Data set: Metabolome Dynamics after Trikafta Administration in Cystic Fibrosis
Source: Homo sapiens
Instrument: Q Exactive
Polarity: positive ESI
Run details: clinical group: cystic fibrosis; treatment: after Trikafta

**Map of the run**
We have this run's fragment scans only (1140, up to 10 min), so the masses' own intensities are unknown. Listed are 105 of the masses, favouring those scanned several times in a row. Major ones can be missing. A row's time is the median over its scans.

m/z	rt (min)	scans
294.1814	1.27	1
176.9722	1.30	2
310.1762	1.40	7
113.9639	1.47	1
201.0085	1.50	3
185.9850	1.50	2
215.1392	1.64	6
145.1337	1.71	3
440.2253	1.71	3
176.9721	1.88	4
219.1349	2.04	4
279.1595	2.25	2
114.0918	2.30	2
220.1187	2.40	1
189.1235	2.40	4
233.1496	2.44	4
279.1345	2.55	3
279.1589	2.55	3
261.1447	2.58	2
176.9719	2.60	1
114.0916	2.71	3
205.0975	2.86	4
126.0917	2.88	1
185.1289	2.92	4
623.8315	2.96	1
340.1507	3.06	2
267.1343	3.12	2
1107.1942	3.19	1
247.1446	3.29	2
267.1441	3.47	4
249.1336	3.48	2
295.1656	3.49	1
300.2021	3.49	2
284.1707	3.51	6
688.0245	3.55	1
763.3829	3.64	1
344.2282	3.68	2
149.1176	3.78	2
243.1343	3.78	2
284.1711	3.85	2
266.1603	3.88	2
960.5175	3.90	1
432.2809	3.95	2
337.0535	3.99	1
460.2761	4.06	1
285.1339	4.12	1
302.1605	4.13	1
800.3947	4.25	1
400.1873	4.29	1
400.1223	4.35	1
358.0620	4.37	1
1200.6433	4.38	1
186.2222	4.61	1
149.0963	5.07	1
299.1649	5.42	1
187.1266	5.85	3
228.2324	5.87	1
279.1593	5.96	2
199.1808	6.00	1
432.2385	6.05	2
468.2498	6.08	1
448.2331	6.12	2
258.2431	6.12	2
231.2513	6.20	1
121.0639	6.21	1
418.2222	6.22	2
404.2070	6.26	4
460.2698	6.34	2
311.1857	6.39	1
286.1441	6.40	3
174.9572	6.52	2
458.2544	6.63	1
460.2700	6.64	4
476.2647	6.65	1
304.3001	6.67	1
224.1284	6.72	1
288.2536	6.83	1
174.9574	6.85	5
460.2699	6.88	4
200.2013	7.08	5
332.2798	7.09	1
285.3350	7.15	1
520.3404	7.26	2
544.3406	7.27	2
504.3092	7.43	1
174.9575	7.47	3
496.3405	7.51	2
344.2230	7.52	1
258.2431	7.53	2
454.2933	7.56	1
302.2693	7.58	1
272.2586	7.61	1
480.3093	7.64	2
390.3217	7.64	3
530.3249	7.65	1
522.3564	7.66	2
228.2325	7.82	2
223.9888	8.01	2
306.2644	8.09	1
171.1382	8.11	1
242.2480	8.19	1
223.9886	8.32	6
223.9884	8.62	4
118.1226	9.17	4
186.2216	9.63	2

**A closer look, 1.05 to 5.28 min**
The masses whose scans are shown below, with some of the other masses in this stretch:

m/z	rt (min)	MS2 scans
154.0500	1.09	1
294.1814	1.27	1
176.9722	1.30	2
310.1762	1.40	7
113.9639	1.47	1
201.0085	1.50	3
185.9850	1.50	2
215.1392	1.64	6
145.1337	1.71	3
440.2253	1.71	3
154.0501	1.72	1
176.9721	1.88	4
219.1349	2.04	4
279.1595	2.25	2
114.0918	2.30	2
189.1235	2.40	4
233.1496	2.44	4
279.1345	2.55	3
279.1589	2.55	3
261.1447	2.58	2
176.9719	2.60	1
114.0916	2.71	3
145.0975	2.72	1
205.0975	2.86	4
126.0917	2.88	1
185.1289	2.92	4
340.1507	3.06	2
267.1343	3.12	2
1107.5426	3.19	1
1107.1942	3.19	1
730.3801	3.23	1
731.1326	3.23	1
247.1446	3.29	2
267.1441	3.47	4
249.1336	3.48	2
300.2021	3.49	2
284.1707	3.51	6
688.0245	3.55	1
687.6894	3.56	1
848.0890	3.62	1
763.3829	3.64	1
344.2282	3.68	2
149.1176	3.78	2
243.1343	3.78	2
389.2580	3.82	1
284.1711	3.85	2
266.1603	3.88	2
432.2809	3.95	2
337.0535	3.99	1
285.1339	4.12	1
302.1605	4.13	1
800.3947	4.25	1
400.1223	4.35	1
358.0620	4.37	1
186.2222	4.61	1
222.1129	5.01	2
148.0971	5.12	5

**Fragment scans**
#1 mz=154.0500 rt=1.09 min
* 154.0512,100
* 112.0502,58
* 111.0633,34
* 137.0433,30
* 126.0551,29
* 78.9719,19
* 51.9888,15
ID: Ion C7H8NO3+, likely [M+H]+ of C7H7NO3; structure open.

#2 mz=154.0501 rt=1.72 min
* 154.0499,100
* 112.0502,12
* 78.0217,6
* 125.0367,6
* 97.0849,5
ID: Tentative composition C7H8NO3+.

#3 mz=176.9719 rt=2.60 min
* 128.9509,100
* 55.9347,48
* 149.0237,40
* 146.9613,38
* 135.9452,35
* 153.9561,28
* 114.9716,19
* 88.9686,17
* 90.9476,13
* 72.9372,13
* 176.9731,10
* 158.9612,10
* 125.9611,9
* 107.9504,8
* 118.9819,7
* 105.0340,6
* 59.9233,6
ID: Likely inorganic or metal-containing ion. Confidence 0.80.

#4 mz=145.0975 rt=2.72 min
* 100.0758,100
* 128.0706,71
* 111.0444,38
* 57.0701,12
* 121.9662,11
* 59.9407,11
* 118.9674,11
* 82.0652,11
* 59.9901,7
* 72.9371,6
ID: Likely Adipamide, NC(=O)CCCCC(N)=O (C6H12N2O2, [M+H]+). Confidence 0.75.
Peaks: m/z 128.0706 C6H10NO2+ (loss of NH3); m/z 100.0758 C5H10NO+ (loss of CH3NO); m/z 82.0652 C5H8N+ (loss of CH5NO2); m/z 57.0701 C4H9+ (loss of C2H4N2O2)
Ranked candidates for C6H12N2O2 [M+H]+: Adipamide, NC(=O)CCCCC(N)=O: 75%; other: 25%

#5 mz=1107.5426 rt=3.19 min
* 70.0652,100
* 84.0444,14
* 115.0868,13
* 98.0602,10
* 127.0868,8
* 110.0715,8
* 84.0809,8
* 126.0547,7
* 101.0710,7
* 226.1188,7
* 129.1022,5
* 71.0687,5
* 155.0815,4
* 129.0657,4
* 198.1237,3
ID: Low-mass fragments fit 129.1022 C6H13N2O+, 127.0868 C6H11N2O+, 126.0547 C6H8NO2+, 115.0868 C5H11N2O+, 110.0715 C5H8N3+, 101.0710 C4H9N2O+, 98.0602 C5H8NO+, 84.0809 C5H10N+, 84.0444 C4H6NO+, 70.0652 C4H8N+. Possible markers: 70.0652 (proline immonium).

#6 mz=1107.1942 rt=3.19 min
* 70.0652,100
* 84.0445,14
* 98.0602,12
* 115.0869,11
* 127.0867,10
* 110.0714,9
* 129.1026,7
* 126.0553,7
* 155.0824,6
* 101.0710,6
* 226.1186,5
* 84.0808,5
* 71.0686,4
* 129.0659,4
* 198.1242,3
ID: Low-mass fragments fit 129.1026 C6H13N2O+, 127.0867 C6H11N2O+, 126.0553 C6H8NO2+, 115.0869 C5H11N2O+, 110.0714 C5H8N3+, 101.0710 C4H9N2O+, 98.0602 C5H8NO+, 84.0445 C4H6NO+, 70.0652 C4H8N+. Possible markers: 70.0652 (proline immonium).

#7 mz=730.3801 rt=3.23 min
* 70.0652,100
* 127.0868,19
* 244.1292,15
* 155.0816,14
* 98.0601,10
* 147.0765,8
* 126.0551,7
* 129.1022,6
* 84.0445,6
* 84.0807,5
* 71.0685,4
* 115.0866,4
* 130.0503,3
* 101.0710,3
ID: Low-mass fragments fit 155.0816 C7H11N2O2+, 147.0765 C5H11N2O3+, 129.1022 C6H13N2O+, 127.0868 C6H11N2O+, 126.0551 C6H8NO2+, 98.0601 C5H8NO+, 84.0807 C5H10N+, 84.0445 C4H6NO+, 70.0652 C4H8N+. Possible markers: 70.0652 (proline immonium).

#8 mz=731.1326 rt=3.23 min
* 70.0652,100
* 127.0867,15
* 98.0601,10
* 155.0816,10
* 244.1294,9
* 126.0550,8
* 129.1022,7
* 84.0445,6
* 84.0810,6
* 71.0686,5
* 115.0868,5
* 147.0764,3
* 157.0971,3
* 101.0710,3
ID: Candidate ion formulas, none certain: C30H27N4O18+ 0.11. Low-mass fragments fit 155.0816 C7H11N2O2+, 129.1022 C6H13N2O+, 127.0867 C6H11N2O+, 126.0550 C6H8NO2+, 115.0868 C5H11N2O+, 98.0601 C5H8NO+, 84.0810 C5H10N+, 84.0445 C4H6NO+, 70.0652 C4H8N+. Possible markers: 70.0652 (proline immonium).

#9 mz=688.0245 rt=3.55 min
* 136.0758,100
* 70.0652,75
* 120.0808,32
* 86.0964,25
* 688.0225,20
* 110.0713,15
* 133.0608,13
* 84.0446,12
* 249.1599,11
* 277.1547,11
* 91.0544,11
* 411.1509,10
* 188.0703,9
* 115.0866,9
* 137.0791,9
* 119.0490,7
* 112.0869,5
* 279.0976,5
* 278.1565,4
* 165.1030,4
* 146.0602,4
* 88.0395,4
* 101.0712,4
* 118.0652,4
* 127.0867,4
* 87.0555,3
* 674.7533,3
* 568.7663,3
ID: Low-mass fragments fit 136.0758 C8H10NO+, 120.0808 C8H10N+, 115.0866 C5H11N2O+, 112.0869 C5H10N3+, 110.0713 C5H8N3+, 91.0544 C7H7+, 86.0964 C5H12N+, 84.0446 C4H6NO+, 70.0652 C4H8N+. Possible markers: 136.0758 (tyrosine immonium), 120.0808 (phenylalanine immonium), 110.0713 (histidine immonium).

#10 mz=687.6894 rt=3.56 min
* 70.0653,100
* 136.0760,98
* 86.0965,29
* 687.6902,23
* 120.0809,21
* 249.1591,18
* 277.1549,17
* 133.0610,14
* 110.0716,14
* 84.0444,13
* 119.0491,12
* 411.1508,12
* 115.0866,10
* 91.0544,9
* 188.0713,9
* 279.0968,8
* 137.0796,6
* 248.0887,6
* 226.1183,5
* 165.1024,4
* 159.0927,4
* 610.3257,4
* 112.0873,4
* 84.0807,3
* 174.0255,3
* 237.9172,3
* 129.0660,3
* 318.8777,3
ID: Low-mass fragments fit 136.0760 C8H10NO+, 120.0809 C8H10N+, 115.0866 C5H11N2O+, 110.0716 C5H8N3+, 91.0544 C7H7+, 86.0965 C5H12N+, 84.0444 C4H6NO+, 70.0653 C4H8N+. Possible markers: 136.0760 (tyrosine immonium), 120.0809 (phenylalanine immonium), 86.0965 (leucine or isoleucine immonium).

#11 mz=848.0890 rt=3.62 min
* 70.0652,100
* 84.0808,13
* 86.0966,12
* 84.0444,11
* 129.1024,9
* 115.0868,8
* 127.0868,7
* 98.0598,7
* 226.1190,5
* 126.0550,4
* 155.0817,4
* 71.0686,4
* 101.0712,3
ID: Low-mass fragments fit 129.1024 C6H13N2O+, 127.0868 C6H11N2O+, 115.0868 C5H11N2O+, 98.0598 C5H8NO+, 86.0966 C5H12N+, 84.0808 C5H10N+, 84.0444 C4H6NO+, 70.0652 C4H8N+. Possible markers: 70.0652 (proline immonium).

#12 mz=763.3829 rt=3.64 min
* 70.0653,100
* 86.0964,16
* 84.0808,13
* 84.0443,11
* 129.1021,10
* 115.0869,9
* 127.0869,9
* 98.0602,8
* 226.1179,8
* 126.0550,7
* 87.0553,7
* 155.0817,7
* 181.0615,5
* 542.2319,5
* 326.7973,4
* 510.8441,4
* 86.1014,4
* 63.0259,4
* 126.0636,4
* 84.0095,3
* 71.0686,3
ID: Low-mass fragments fit 155.0817 C7H11N2O2+, 129.1021 C6H13N2O+, 127.0869 C6H11N2O+, 126.0550 C6H8NO2+, 115.0869 C5H11N2O+, 98.0602 C5H8NO+, 87.0553 C3H7N2O+, 86.0964 C5H12N+, 84.0808 C5H10N+, 84.0443 C4H6NO+, 70.0653 C4H8N+. Possible markers: 86.0964 (leucine or isoleucine immonium), 70.0653 (proline immonium).

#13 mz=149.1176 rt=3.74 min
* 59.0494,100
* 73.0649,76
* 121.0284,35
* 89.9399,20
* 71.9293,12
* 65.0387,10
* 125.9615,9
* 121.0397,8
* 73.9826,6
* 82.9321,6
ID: Ion C7H17O3+, likely [M+H]+ of C7H16O3; structure open. Confidence 0.82.
Peaks: m/z 73.0649 C4H9O+ (loss of C3H8O2); m/z 65.0387 C5H5+; m/z 59.0494 C3H7O+ (loss of C4H10O2)

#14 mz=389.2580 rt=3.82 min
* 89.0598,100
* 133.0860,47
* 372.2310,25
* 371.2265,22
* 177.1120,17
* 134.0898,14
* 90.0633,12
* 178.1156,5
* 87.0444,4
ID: Neutral losses: NH3 to 372.2310. Low-mass fragments fit 133.0860 C6H13O3+, 89.0598 C4H9O2+. Possible markers: 133.0860 (polyethylene glycol unit), 89.0598 (polyethylene glycol unit).

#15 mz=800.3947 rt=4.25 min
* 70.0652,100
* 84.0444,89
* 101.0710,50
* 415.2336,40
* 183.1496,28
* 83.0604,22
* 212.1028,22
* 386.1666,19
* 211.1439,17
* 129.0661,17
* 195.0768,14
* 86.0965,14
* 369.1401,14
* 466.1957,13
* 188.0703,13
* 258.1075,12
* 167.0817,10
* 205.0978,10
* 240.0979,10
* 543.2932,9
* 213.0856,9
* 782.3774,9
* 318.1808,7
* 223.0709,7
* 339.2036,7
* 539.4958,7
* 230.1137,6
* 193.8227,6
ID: Low-mass fragments fit 167.0817 C8H11N2O2+, 129.0661 C5H9N2O2+, 101.0710 C4H9N2O+, 86.0965 C5H12N+, 84.0444 C4H6NO+, 83.0604 C4H7N2+, 70.0652 C4H8N+. Possible markers: 84.0444 (glutamate or glutamine fragment), 70.0652 (proline immonium).

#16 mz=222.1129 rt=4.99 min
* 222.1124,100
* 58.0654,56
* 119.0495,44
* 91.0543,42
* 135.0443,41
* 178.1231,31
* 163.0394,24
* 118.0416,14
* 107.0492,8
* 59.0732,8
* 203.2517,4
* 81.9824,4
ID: Composition C12H16NO3+; not identified further. Confidence 1.00.
Peaks: m/z 222.1124 C12H16NO3+ (precursor); m/z 178.1231 C11H16NO+ (loss of CO2); m/z 163.0394 C9H7O3+ (loss of C3H9N); m/z 135.0443 C8H7O2+ (loss of C4H9NO); m/z 119.0495 C8H7O+ (loss of C4H9NO2); m/z 118.0416 C8H6O+•; m/z 107.0492 C7H7O+ (loss of C5H9NO2); m/z 91.0543 C7H7+ (loss of C5H9NO3); m/z 58.0654 C3H8N+ (loss of C9H8O3)

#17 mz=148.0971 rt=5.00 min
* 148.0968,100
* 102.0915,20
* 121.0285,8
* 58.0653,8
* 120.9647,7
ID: Composition C6H14NO3+; not identified further. Confidence 1.00.
Peaks: m/z 148.0968 C6H14NO3+ (precursor); m/z 102.0915 C5H12NO+ (loss of CH2O2); m/z 58.0653 C3H8N+ (loss of C3H6O3)

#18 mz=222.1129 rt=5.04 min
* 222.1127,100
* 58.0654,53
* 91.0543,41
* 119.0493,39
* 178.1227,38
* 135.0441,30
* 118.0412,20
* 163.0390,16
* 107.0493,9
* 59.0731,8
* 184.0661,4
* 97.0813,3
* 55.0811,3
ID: Composition C12H16NO3+; not identified further. Confidence 1.00.
Peaks: m/z 222.1127 C12H16NO3+ (precursor); m/z 178.1227 C11H16NO+ (loss of CO2); m/z 163.0390 C9H7O3+ (loss of C3H9N); m/z 135.0441 C8H7O2+ (loss of C4H9NO); m/z 119.0493 C8H7O+ (loss of C4H9NO2); m/z 118.0412 C8H6O+•; m/z 107.0493 C7H7O+ (loss of C5H9NO2); m/z 91.0543 C7H7+ (loss of C5H9NO3); m/z 58.0654 C3H8N+ (loss of C9H8O3)

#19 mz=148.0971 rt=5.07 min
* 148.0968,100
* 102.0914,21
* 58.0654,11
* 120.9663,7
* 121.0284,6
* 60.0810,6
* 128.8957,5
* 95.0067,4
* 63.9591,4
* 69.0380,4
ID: Composition C6H14NO3+; not identified further. Confidence 1.00.
Peaks: m/z 148.0968 C6H14NO3+ (precursor); m/z 102.0914 C5H12NO+ (loss of CH2O2); m/z 60.0810 C3H10N+ (loss of C3H4O3); m/z 58.0654 C3H8N+ (loss of C3H6O3)

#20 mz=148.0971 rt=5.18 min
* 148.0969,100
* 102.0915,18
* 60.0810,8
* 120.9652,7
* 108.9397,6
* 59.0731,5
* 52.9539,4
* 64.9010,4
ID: Composition C6H14NO3+; not identified further. Confidence 0.99.
Peaks: m/z 148.0969 C6H14NO3+ (precursor); m/z 102.0915 C5H12NO+ (loss of CH2O2); m/z 60.0810 C3H10N+ (loss of C3H4O3)

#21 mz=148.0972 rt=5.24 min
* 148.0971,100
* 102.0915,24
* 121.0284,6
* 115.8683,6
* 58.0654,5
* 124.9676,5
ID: Composition C6H14NO3+; not identified further. Confidence 0.99. Class: Carboxylic acids and derivatives.
Peaks: m/z 148.0971 C6H14NO3+ (precursor); m/z 102.0915 C5H12NO+ (loss of CH2O2); m/z 58.0654 C3H8N+ (loss of C3H6O3)

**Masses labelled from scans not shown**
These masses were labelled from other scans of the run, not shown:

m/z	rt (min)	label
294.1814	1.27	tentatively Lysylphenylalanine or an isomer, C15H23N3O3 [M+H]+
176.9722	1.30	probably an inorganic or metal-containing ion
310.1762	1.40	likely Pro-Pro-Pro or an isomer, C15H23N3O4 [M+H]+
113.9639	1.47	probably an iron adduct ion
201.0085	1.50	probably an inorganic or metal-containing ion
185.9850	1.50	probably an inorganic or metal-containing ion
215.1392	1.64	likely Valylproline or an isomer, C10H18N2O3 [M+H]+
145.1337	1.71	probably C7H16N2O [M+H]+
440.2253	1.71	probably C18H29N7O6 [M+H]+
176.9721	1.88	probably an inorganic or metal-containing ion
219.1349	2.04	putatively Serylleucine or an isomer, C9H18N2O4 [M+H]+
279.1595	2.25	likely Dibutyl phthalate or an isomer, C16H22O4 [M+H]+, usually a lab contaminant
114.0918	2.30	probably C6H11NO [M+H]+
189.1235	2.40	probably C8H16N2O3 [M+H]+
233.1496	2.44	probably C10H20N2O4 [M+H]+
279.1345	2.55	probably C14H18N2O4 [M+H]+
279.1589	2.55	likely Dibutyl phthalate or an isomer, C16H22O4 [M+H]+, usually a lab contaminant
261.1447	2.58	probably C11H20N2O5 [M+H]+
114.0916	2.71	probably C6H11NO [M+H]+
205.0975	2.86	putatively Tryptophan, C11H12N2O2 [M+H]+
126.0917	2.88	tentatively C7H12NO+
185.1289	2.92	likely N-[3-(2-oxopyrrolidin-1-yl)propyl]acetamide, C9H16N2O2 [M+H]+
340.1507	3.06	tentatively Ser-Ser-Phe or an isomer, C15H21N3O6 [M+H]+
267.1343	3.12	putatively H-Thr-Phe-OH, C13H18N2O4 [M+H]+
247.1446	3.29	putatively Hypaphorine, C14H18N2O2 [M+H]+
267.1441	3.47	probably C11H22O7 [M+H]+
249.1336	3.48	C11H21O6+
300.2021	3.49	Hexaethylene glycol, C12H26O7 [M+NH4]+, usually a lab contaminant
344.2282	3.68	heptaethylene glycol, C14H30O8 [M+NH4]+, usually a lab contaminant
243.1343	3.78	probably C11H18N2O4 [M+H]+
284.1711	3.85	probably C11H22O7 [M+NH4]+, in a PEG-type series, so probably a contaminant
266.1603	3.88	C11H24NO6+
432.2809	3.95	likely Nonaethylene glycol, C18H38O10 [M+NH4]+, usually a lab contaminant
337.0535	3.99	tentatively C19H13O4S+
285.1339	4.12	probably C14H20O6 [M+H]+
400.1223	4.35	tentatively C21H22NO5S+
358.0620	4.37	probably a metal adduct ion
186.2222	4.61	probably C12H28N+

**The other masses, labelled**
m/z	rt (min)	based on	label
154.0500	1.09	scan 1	probably C7H7NO3 [M+H]+
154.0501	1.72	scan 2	tentatively C7H8NO3+
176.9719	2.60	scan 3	probably an inorganic or metal-containing ion
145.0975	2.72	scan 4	likely Adipamide, C6H12N2O2 [M+H]+
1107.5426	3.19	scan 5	no label
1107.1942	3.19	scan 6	no label
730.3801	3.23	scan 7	no label
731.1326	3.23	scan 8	no label
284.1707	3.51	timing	probably [M+NH4]+ of the molecule that gives 267.1441 (C11H22O7)
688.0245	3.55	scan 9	no label
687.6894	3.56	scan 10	no label
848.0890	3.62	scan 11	no label
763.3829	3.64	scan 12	no label
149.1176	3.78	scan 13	probably C7H16O3 [M+H]+
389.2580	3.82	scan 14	no label
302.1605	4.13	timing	probably [M+NH4]+ of the molecule that gives 285.1339 (C14H20O6)
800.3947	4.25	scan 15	no label
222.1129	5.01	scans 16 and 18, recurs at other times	C12H16NO3+ (perhaps background, or a peak's tail)
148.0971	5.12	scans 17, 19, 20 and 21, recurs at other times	C6H14NO3+ (perhaps background, or a peak's tail)

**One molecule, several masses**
- At 3.47 min, 2 masses probably come from one molecule, C11H22O7: 267.1441 [M+H]+ and 284.1707 [M+NH4]+.
- At 4.12 min, 2 masses probably come from one molecule, C14H20O6: 285.1339 [M+H]+ and 302.1605 [M+NH4]+.